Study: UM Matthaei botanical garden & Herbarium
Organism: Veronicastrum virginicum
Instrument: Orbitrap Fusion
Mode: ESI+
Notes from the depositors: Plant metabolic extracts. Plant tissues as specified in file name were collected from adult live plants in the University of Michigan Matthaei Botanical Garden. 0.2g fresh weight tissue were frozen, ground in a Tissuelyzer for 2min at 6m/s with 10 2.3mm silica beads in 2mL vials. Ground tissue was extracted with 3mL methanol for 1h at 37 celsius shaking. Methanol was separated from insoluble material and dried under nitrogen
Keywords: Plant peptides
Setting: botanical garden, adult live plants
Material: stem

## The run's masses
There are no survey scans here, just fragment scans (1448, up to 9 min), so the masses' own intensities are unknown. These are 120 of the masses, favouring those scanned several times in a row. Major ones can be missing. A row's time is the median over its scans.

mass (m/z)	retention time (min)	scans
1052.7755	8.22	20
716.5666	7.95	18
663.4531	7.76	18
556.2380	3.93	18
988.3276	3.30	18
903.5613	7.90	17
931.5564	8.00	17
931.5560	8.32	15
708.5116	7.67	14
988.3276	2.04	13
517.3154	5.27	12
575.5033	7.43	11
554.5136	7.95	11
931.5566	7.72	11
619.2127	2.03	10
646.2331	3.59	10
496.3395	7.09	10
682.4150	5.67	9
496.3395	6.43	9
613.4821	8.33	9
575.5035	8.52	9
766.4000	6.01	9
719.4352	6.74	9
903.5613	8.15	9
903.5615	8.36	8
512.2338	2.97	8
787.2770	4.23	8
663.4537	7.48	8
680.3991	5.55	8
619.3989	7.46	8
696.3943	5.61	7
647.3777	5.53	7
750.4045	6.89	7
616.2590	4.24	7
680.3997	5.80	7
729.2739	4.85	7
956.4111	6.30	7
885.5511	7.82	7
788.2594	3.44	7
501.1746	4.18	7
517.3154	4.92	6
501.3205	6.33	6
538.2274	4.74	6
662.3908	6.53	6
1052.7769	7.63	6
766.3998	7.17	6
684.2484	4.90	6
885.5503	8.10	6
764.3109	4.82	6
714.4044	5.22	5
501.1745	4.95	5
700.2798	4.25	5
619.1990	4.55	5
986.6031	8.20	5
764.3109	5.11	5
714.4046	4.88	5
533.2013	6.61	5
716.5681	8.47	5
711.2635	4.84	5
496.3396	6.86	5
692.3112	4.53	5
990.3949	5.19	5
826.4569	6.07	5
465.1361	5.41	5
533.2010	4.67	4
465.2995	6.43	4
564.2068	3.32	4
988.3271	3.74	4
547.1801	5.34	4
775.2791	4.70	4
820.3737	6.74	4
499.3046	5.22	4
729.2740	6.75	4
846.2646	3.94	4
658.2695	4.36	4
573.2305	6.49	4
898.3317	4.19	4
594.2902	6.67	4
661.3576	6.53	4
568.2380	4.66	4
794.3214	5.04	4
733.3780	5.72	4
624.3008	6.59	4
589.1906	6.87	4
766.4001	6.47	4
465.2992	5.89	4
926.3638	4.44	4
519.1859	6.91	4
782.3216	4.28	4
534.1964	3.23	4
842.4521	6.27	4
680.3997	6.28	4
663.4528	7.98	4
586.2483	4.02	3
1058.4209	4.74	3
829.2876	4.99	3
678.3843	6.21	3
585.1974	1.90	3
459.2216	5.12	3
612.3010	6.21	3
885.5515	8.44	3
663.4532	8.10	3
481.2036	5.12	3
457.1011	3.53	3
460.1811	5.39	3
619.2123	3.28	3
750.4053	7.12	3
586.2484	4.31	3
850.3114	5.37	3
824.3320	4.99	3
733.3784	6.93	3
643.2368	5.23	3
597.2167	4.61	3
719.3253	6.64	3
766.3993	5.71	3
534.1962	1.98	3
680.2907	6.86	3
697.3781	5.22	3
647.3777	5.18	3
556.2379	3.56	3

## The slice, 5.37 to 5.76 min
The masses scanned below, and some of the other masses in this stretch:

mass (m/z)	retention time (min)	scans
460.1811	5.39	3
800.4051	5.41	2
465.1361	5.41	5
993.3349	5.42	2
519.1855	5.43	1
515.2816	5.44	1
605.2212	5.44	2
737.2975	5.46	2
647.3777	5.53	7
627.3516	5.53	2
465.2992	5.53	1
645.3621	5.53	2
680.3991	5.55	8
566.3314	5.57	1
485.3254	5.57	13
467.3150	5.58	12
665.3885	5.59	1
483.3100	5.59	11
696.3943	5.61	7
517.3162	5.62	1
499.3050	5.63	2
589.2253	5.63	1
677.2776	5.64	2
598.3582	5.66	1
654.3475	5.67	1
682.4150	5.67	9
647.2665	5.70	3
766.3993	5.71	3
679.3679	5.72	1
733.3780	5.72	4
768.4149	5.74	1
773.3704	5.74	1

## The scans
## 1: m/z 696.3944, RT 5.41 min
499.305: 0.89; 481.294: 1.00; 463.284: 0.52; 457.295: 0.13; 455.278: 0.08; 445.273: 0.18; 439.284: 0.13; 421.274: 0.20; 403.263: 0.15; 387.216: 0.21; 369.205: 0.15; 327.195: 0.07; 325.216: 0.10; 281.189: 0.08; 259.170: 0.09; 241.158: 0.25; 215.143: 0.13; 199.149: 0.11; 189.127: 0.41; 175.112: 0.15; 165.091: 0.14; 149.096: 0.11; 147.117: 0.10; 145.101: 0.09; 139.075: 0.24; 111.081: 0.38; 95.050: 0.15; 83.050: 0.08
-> Composition C36H58NO12+; not identified further.
Fragment ions:
  83.050 = C5H7O+
  95.050 = C6H7O+
  111.081 = C7H11O+
  139.075 = C8H11O2+
  145.101 = C11H13+
  147.117 = C11H15+
  149.096 = C10H13O+
  165.091 = C10H13O2+
  175.112 = C12H15O+
  189.127 = C13H17O+
  199.149 = C15H19+
  215.143 = C15H19O+
  241.158 = C17H21O+
  259.170 = C17H23O2+
  281.189 = C20H25O+
  325.216 = C22H29O2+
  327.195 = C21H27O3+
  369.205 = C23H29O4+
  387.216 = C23H31O5+
  439.284 = C28H39O4+
  455.278 = C28H39O5+
  457.295 = C28H41O5+
  499.305 = C30H43O6+

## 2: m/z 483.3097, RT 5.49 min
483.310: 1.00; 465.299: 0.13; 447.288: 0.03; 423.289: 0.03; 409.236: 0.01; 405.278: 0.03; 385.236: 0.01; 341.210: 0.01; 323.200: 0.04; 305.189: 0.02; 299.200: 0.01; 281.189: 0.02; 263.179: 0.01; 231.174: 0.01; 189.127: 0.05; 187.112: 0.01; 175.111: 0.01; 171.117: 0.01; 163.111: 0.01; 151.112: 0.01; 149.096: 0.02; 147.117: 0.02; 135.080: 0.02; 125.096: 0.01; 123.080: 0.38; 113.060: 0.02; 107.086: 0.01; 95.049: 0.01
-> Composition C30H43O5+; not identified further. Likely class: Steroids and steroid derivatives.
Fragment ions:
  113.060 = C6H9O2+
  123.080 = C8H11O+
  135.080 = C9H11O+
  147.117 = C11H15+
  149.096 = C10H13O+
  189.127 = C13H17O+
  281.189 = C20H25O+
  305.189 = C22H25O+
  323.200 = C22H27O2+
  405.278 = C28H37O2+ (C2H6O3 lost)
  423.289 = C28H39O3+ (C2H4O2 lost)
  447.288 = C30H39O3+ (2 H2O lost)
  465.299 = C30H41O4+ (H2O lost)
  483.310 = precursor

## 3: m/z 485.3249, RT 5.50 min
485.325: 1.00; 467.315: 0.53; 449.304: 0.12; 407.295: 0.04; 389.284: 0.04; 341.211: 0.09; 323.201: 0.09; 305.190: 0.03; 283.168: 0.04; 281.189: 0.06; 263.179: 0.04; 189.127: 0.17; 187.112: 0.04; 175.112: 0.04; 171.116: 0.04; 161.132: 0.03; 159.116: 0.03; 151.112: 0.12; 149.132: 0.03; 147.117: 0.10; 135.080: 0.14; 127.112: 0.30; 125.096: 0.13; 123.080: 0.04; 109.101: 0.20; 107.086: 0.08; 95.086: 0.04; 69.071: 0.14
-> Composition C30H45O5+; not identified further. Likely class: Steroids and steroid derivatives.
Fragment ions:
  69.071 = C5H9+
  95.086 = C7H11+
  107.086 = C8H11+
  109.101 = C8H13+
  123.080 = C8H11O+
  125.096 = C8H13O+
  127.112 = C8H15O+
  135.080 = C9H11O+
  147.117 = C11H15+
  149.132 = C11H17+
  151.112 = C10H15O+
  161.132 = C12H17+
  171.116 = C13H15+
  175.112 = C12H15O+
  187.112 = C13H15O+
  189.127 = C13H17O+
  263.179 = C20H23+
  281.189 = C20H25O+
  283.168 = C19H23O2+
  323.201 = C22H27O2+
  341.211 = C22H29O3+
  389.284 = C28H37O+
  407.295 = C28H39O2+ (C2H6O3 lost)
  449.304 = C30H41O3+ (2 H2O lost)
  467.315 = C30H43O4+ (H2O lost)
  485.325 = precursor

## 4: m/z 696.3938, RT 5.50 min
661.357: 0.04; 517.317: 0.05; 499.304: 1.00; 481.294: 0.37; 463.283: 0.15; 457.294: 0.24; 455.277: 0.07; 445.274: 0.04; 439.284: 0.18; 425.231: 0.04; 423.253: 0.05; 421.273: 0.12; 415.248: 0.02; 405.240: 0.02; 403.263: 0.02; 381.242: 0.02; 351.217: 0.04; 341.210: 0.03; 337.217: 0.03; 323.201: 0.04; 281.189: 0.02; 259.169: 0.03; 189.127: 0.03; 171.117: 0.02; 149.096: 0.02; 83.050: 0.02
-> C36H58NO12+; most likely C36H54O12 as [M+NH4]+. No structure assigned.
Fragment ions:
  323.201 = C22H27O2+
  351.217 = C20H31O5+
  439.284 = C28H39O4+
  455.277 = C28H39O5+
  457.294 = C28H41O5+
  499.304 = C30H43O6+
  517.317 = C30H45O7+
  661.357 = C36H53O11+ (H2O + NH3 lost)
Candidates for C36H54O12 [M+NH4]+, with the chance of each:
  arvenin III, CC(C)(O)C=CC(=O)C(C)(O)C1C(O)CC2(C)C3CC=C4C(CC(OC5OC(CO)C(O)C(O)C5O)C(=O)C4(C)C)C3(C)C(=O)CC12C (21%)
  other (79%)

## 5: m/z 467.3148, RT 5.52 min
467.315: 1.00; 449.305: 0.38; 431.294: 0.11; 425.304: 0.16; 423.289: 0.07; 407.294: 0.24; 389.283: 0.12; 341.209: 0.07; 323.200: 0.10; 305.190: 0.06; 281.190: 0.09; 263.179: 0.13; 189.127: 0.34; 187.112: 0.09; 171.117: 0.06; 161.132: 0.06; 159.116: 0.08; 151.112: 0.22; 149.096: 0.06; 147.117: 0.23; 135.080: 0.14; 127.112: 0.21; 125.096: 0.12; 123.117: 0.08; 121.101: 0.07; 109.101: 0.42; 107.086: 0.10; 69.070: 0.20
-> Composition C30H43O4+; not identified further.
Fragment ions:
  69.070 = C5H9+
  107.086 = C8H11+
  109.101 = C8H13+
  121.101 = C9H13+
  123.117 = C9H15+
  125.096 = C8H13O+
  127.112 = C8H15O+
  135.080 = C9H11O+
  147.117 = C11H15+
  149.096 = C10H13O+
  151.112 = C10H15O+
  159.116 = C12H15+
  161.132 = C12H17+
  171.117 = C13H15+
  187.112 = C13H15O+
  189.127 = C13H17O+
  263.179 = C20H23+
  281.190 = C20H25O+
  305.190 = C22H25O+
  323.200 = C22H27O2+
  389.283 = C28H37O+ (C2H6O3 lost)
  407.294 = C28H39O2+ (C2H4O2 lost)
  423.289 = C28H39O3+ (C2H4O lost)
  425.304 = C28H41O3+ (C2H2O lost)
  431.294 = C30H39O2+ (2 H2O lost)
  449.305 = C30H41O3+ (H2O lost)
  467.315 = precursor

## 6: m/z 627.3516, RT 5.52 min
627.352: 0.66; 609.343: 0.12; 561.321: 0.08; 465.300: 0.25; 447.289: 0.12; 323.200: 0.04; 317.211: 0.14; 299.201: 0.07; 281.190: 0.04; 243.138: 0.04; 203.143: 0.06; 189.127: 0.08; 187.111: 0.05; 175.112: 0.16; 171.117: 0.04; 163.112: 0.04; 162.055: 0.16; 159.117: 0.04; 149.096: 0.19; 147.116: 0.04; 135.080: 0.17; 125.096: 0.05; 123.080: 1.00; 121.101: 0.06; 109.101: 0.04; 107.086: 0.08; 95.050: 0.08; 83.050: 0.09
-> Composition C36H51O9+; not identified further.
Fragment ions:
  83.050 = C5H7O+
  95.050 = C6H7O+
  107.086 = C8H11+
  121.101 = C9H13+
  123.080 = C8H11O+
  125.096 = C8H13O+
  135.080 = C9H11O+
  147.116 = C11H15+
  149.096 = C10H13O+
  159.117 = C12H15+
  163.112 = C11H15O+
  171.117 = C13H15+
  175.112 = C12H15O+
  187.111 = C13H15O+
  189.127 = C13H17O+
  203.143 = C14H19O+
  243.138 = C16H19O2+
  299.201 = C20H27O2+
  317.211 = C20H29O3+
  323.200 = C22H27O2+
  447.289 = C30H39O3+
  465.300 = C30H41O4+
  561.321 = C35H45O6+
  609.343 = C36H49O8+ (H2O lost)
  627.352 = precursor

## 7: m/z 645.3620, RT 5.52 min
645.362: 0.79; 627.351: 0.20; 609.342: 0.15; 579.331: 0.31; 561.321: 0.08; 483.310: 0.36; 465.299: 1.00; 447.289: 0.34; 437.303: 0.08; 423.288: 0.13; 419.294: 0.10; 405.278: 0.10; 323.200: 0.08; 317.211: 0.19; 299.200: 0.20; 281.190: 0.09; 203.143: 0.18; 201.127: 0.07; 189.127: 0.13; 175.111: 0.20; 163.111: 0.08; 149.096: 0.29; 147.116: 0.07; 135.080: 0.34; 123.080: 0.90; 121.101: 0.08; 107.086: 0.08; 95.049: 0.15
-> Composition C36H53O10+; not identified further.
Fragment ions:
  95.049 = C6H7O+
  107.086 = C8H11+
  121.101 = C9H13+
  123.080 = C8H11O+
  135.080 = C9H11O+
  147.116 = C11H15+
  149.096 = C10H13O+
  163.111 = C11H15O+
  175.111 = C12H15O+
  189.127 = C13H17O+
  201.127 = C14H17O+
  203.143 = C14H19O+
  281.190 = C20H25O+
  299.200 = C20H27O2+
  317.211 = C20H29O3+
  323.200 = C22H27O2+
  405.278 = C28H37O2+
  419.294 = C29H39O2+
  423.288 = C28H39O3+
  437.303 = C29H41O3+
  447.289 = C30H39O3+
  465.299 = C30H41O4+
  483.310 = C30H43O5+
  561.321 = C35H45O6+
  579.331 = C35H47O7+
  609.342 = C36H49O8+ (2 H2O lost)
  627.351 = C36H51O9+ (H2O lost)
  645.362 = precursor

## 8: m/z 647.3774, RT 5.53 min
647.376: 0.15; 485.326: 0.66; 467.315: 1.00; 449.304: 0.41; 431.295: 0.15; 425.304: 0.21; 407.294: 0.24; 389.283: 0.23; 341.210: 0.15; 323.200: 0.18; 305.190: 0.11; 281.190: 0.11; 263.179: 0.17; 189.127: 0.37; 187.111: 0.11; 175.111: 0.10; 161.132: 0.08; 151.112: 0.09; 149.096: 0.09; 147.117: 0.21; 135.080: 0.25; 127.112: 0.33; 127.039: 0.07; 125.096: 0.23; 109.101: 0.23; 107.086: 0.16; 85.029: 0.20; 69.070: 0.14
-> Composition C36H55O10+; not identified further.
Fragment ions:
  69.070 = C5H9+
  85.029 = C4H5O2+
  107.086 = C8H11+
  109.101 = C8H13+
  125.096 = C8H13O+
  127.039 = C6H7O3+
  127.112 = C8H15O+
  135.080 = C9H11O+
  147.117 = C11H15+
  149.096 = C10H13O+
  151.112 = C10H15O+
  161.132 = C12H17+
  175.111 = C12H15O+
  187.111 = C13H15O+
  189.127 = C13H17O+
  263.179 = C20H23+
  281.190 = C20H25O+
  305.190 = C22H25O+
  323.200 = C22H27O2+
  341.210 = C22H29O3+
  389.283 = C28H37O+
  407.294 = C28H39O2+
  425.304 = C28H41O3+
  449.304 = C30H41O3+
  467.315 = C30H43O4+
  485.326 = C30H45O5+
  647.376 = precursor

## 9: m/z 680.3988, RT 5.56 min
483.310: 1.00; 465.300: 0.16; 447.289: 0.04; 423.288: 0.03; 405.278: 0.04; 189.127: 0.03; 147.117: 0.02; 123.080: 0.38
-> C36H58NO11+; most likely C36H54O11 as [M+NH4]+. No structure assigned. Likely class: Steroids and steroid derivatives.
Fragment ions:
  123.080 = C8H11O+
  483.310 = C30H43O5+
Candidates for C36H54O11 [M+NH4]+, with the chance of each:
  PicfeltarraeninX, CC(C)C1=CC(=O)C(C)(C2C(O)CC3(C)C4CC=C5C(CC(OC6OC(CO)C(O)C(O)C6O)C(O)C5(C)C)C4(C)C(=O)CC23C)O1 (6%)
  C=C(C)C=CC(O)C(C)(O)C1C(O)CC2(C)C3CC=C4C(CC(OC5OC(CO)C(O)C(O)C5O)C(=O)C4(C)C)C3(C)C(=O)CC12C (in silico) (5%)
  CC(C)(O)CCC(=O)C(C)(O)C1CCC2(C)C3CC=C4C(C=C(OC5OC(CO)C(O)C(O)C5O)C(=O)C4(C)C)C3(C)C(=O)CC12C (4%)
  other (85%)

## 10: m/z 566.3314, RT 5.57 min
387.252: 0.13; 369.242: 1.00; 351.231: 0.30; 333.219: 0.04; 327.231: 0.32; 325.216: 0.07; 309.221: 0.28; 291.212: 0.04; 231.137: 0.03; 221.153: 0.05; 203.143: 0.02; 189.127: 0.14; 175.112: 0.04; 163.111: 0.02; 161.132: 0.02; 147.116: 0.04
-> Best ion formula, uncertain: C30H48NO9+.
Fragment ions:
  189.127 = C13H17O+
  221.153 = C14H21O2+
  291.212 = C22H27+
  309.221 = C22H29O+
  325.216 = C22H29O2+
  327.231 = C22H31O2+
  369.242 = C24H33O3+
  387.252 = C24H35O4+

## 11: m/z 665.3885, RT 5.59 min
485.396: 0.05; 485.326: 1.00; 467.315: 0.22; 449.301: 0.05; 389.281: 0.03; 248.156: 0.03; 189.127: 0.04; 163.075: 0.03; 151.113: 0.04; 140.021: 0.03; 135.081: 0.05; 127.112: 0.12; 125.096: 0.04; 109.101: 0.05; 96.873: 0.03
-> C36H57O11+; most likely C36H56O11 as [M+H]+. No structure assigned.
Fragment ions:
  109.101 = C8H13+
  127.112 = C8H15O+
  135.081 = C9H11O+
  189.127 = C13H17O+
  467.315 = C30H43O4+
  485.326 = C30H45O5+

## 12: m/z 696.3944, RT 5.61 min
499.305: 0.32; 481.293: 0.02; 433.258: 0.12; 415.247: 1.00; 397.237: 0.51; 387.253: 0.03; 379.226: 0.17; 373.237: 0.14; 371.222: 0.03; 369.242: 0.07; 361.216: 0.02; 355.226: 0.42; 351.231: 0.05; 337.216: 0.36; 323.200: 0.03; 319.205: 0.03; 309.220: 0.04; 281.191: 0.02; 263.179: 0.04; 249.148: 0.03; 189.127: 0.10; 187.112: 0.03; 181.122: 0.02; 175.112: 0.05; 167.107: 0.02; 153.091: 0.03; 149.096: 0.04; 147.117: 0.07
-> Likely arvenin III, CC(C)(O)C=CC(=O)C(C)(O)C1C(O)CC2(C)C3CC=C4C(CC(OC5OC(CO)C(O)C(O)C5O)C(=O)C4(C)C)C3(C)C(=O)CC12C or a close isomer (C36H54O12, [M+NH4]+).
Fragment ions:
  147.117 = C11H15+
  175.112 = C12H15O+
  189.127 = C13H17O+
  263.179 = C20H23+
  337.216 = C23H29O2+
  351.231 = C24H31O2+
  355.226 = C23H31O3+
  369.242 = C24H33O3+
  373.237 = C23H33O4+
  379.226 = C25H31O3+
  397.237 = C25H33O4+
  415.247 = C25H35O5+
  433.258 = C25H37O6+
  499.305 = C30H43O6+
Candidates for C36H54O12 [M+NH4]+, with the chance of each:
  arvenin III, CC(C)(O)C=CC(=O)C(C)(O)C1C(O)CC2(C)C3CC=C4C(CC(OC5OC(CO)C(O)C(O)C5O)C(=O)C4(C)C)C3(C)C(=O)CC12C (28%)
  other (72%)

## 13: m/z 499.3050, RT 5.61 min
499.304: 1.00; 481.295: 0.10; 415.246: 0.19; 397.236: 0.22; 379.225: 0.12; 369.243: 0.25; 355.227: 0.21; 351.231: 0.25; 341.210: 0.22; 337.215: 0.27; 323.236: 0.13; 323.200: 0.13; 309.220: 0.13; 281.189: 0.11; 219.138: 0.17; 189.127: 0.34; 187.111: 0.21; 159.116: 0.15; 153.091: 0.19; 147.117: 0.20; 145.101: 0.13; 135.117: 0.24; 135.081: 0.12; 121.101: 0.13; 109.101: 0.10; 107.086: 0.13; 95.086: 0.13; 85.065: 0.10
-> Composition C30H43O6+; not identified further.
Fragment ions:
  85.065 = C5H9O+
  95.086 = C7H11+
  107.086 = C8H11+
  109.101 = C8H13+
  121.101 = C9H13+
  135.081 = C9H11O+
  135.117 = C10H15+
  145.101 = C11H13+
  147.117 = C11H15+
  153.091 = C9H13O2+
  159.116 = C12H15+
  187.111 = C13H15O+
  189.127 = C13H17O+
  219.138 = C14H19O2+
  281.189 = C20H25O+
  323.200 = C22H27O2+
  323.236 = C23H31O+
  337.215 = C23H29O2+
  341.210 = C22H29O3+
  351.231 = C24H31O2+
  355.227 = C23H31O3+
  369.243 = C24H33O3+
  397.236 = C25H33O4+
  481.295 = C30H41O5+ (H2O lost)
  499.304 = precursor

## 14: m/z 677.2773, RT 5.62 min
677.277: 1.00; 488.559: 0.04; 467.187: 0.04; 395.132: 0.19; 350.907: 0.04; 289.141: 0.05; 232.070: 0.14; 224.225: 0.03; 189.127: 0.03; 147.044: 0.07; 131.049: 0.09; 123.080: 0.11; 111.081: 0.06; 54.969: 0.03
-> Best ion formula, uncertain: C32H46NaO14+.
Fragment ions:
  111.081 = C7H11O+
  123.080 = C8H11O+
  131.049 = C9H7O+
  147.044 = C9H7O2+
  189.127 = C13H17O+
  232.070 = C11H13NaO4+•
  289.141 = C15H22NaO4+
  395.132 = C17H24NaO9+
  467.187 = C21H32NaO10+
  677.277 = precursor

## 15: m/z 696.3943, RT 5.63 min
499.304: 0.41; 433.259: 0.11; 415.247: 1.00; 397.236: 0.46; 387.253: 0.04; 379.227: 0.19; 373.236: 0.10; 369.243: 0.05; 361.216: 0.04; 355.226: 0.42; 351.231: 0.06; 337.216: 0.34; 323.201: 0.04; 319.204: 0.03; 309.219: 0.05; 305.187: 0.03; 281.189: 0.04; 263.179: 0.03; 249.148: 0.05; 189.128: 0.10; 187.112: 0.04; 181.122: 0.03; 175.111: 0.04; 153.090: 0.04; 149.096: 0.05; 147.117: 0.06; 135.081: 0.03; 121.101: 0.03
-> Likely arvenin III, CC(C)(O)C=CC(=O)C(C)(O)C1C(O)CC2(C)C3CC=C4C(CC(OC5OC(CO)C(O)C(O)C5O)C(=O)C4(C)C)C3(C)C(=O)CC12C or a close isomer (C36H54O12, [M+NH4]+).
Fragment ions:
  147.117 = C11H15+
  149.096 = C10H13O+
  153.090 = C9H13O2+
  187.112 = C13H15O+
  189.128 = C13H17O+
  249.148 = C15H21O3+
  337.216 = C23H29O2+
  351.231 = C24H31O2+
  355.226 = C23H31O3+
  361.216 = C25H29O2+
  369.243 = C24H33O3+
  373.236 = C23H33O4+
  379.227 = C25H31O3+
  397.236 = C25H33O4+
  415.247 = C25H35O5+
  433.259 = C25H37O6+
  499.304 = C30H43O6+
Candidates for C36H54O12 [M+NH4]+, with the chance of each:
  arvenin III, CC(C)(O)C=CC(=O)C(C)(O)C1C(O)CC2(C)C3CC=C4C(CC(OC5OC(CO)C(O)C(O)C5O)C(=O)C4(C)C)C3(C)C(=O)CC12C (28%)
  other (72%)

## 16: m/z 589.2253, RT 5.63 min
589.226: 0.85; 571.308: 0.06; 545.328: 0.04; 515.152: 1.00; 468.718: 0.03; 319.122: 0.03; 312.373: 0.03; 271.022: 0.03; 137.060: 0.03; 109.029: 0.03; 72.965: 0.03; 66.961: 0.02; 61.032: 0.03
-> Best ion formula, uncertain: C28H38NaO12+.
Fragment ions:
  515.152 = C24H28NaO11+ (C4H10O lost)
  589.226 = precursor

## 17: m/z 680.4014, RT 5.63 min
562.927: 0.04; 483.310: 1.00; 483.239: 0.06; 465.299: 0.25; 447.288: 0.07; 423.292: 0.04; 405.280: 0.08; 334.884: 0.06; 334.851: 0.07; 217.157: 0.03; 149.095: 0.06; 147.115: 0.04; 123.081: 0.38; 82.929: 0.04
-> C36H58NO11+; most likely C36H54O11 as [M+NH4]+. No structure assigned. Another ion of the same compound would help confirm this.
Fragment ions:
  123.081 = C8H11O+
  483.310 = C30H43O5+

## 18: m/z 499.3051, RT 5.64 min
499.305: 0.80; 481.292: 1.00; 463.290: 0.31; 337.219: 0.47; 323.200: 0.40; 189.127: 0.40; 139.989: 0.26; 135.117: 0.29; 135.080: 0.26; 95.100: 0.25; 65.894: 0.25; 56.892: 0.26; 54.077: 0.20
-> Best ion formula, uncertain: C30H43O6+. Possibly formed in the source.

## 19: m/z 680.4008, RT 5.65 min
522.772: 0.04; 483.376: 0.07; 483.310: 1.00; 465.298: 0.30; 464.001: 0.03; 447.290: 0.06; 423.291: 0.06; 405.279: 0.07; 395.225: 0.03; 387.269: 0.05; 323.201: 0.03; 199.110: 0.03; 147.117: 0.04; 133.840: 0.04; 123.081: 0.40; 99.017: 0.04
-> C36H58NO11+; most likely C36H54O11 as [M+NH4]+. No structure assigned. Another ion of the same compound would help confirm this.
Fragment ions:
  123.081 = C8H11O+
  423.291 = C28H39O3+
  483.310 = C30H43O5+

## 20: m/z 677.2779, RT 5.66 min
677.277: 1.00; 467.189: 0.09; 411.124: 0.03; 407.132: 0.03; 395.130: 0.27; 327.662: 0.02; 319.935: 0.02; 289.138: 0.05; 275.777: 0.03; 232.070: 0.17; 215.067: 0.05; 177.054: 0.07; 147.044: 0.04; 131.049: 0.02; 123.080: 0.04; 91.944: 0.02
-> Best ion formula, uncertain: C32H46NaO14+.
Fragment ions:
  123.080 = C8H11O+
  131.049 = C9H7O+
  147.044 = C9H7O2+
  177.054 = C10H9O3+
  215.067 = C11H12NaO3+
  232.070 = C11H13NaO4+•
  395.130 = C17H24NaO9+
  467.189 = C21H32NaO10+
  677.277 = precursor

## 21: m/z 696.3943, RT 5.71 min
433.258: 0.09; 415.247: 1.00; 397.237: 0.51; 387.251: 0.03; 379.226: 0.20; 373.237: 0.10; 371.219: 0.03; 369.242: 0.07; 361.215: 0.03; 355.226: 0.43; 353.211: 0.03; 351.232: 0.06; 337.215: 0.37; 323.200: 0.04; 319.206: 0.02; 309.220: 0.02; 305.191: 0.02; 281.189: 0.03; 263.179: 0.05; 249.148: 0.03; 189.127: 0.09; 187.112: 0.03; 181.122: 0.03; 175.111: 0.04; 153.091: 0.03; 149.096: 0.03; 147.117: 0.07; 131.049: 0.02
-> Likely arvenin III, CC(C)(O)C=CC(=O)C(C)(O)C1C(O)CC2(C)C3CC=C4C(CC(OC5OC(CO)C(O)C(O)C5O)C(=O)C4(C)C)C3(C)C(=O)CC12C or a close isomer (C36H54O12, [M+NH4]+).
Fragment ions:
  147.117 = C11H15+
  189.127 = C13H17O+
  263.179 = C20H23+
  337.215 = C23H29O2+
  351.232 = C24H31O2+
  355.226 = C23H31O3+
  369.242 = C24H33O3+
  373.237 = C23H33O4+
  379.226 = C25H31O3+
  397.237 = C25H33O4+
  415.247 = C25H35O5+
  433.258 = C25H37O6+
Candidates for C36H54O12 [M+NH4]+, with the chance of each:
  arvenin III, CC(C)(O)C=CC(=O)C(C)(O)C1C(O)CC2(C)C3CC=C4C(CC(OC5OC(CO)C(O)C(O)C5O)C(=O)C4(C)C)C3(C)C(=O)CC12C (28%)
  other (72%)

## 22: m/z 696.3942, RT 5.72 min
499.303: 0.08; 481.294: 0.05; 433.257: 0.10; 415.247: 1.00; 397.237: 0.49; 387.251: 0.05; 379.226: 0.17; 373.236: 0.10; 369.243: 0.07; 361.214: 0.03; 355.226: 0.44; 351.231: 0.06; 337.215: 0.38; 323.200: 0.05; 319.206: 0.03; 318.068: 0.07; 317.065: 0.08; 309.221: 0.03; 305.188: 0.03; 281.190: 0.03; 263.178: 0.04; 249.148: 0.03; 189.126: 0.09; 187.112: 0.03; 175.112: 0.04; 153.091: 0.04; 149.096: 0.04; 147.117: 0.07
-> Likely arvenin III, CC(C)(O)C=CC(=O)C(C)(O)C1C(O)CC2(C)C3CC=C4C(CC(OC5OC(CO)C(O)C(O)C5O)C(=O)C4(C)C)C3(C)C(=O)CC12C or a close isomer (C36H54O12, [M+NH4]+).
Fragment ions:
  147.117 = C11H15+
  175.112 = C12H15O+
  263.178 = C20H23+
  317.065 = C16H13O7+
  318.068 = C8H16NO12+
  323.200 = C22H27O2+
  337.215 = C23H29O2+
  351.231 = C24H31O2+
  355.226 = C23H31O3+
  369.243 = C24H33O3+
  373.236 = C23H33O4+
  379.226 = C25H31O3+
  387.251 = C24H35O4+
  397.237 = C25H33O4+
  415.247 = C25H35O5+
  433.257 = C25H37O6+
  499.303 = C30H43O6+
Candidates for C36H54O12 [M+NH4]+, with the chance of each:
  arvenin III, CC(C)(O)C=CC(=O)C(C)(O)C1C(O)CC2(C)C3CC=C4C(CC(OC5OC(CO)C(O)C(O)C5O)C(=O)C4(C)C)C3(C)C(=O)CC12C (28%)
  other (72%)

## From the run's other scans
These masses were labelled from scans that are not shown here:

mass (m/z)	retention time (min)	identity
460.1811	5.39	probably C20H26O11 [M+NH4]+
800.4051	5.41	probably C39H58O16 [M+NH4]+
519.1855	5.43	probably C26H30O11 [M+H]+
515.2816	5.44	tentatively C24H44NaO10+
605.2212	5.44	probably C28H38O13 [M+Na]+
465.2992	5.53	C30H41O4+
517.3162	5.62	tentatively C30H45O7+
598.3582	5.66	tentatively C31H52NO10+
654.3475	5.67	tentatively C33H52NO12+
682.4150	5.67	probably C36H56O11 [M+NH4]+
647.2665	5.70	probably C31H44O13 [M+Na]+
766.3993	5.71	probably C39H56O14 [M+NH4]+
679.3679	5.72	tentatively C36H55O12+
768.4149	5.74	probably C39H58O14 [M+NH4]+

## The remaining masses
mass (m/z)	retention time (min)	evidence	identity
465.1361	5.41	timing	probably [M+Na]+ of the molecule that gives 460.1811 (C20H26O11)
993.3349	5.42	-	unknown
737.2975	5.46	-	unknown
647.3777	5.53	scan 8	C36H55O10+
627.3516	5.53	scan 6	C36H51O9+
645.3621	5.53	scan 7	C36H53O10+
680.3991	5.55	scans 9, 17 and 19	probably C36H54O11 [M+NH4]+
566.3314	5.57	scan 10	tentatively C30H48NO9+
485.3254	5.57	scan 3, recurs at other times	C30H45O5+ (perhaps background, or a peak's tail)
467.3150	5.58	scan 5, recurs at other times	C30H43O4+ (perhaps background, or a peak's tail)
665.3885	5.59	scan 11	probably C36H56O11 [M+H]+
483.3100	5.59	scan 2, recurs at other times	C30H43O5+ (perhaps background, or a peak's tail)
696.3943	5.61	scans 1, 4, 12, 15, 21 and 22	likely arvenin III or an isomer, C36H54O12 [M+NH4]+
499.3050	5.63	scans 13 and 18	C30H43O6+
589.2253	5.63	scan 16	tentatively C28H38NaO12+
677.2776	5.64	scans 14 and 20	tentatively C32H46NaO14+
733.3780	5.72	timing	probably [M+H-H2O]+ of the molecule that gives 768.4149 (C39H58O14)
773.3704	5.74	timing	probably [M+Na]+ of the molecule that gives 768.4149 (C39H58O14)

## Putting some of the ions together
- At 5.39 min, 2 masses probably come from one molecule, C20H26O11: 460.1811 [M+NH4]+ and 465.1361 [M+Na]+.
- At 5.74 min, 3 masses probably come from one molecule, C39H58O14: 768.4149 [M+NH4]+, 773.3704 [M+Na]+ and 733.3780 [M+H-H2O]+.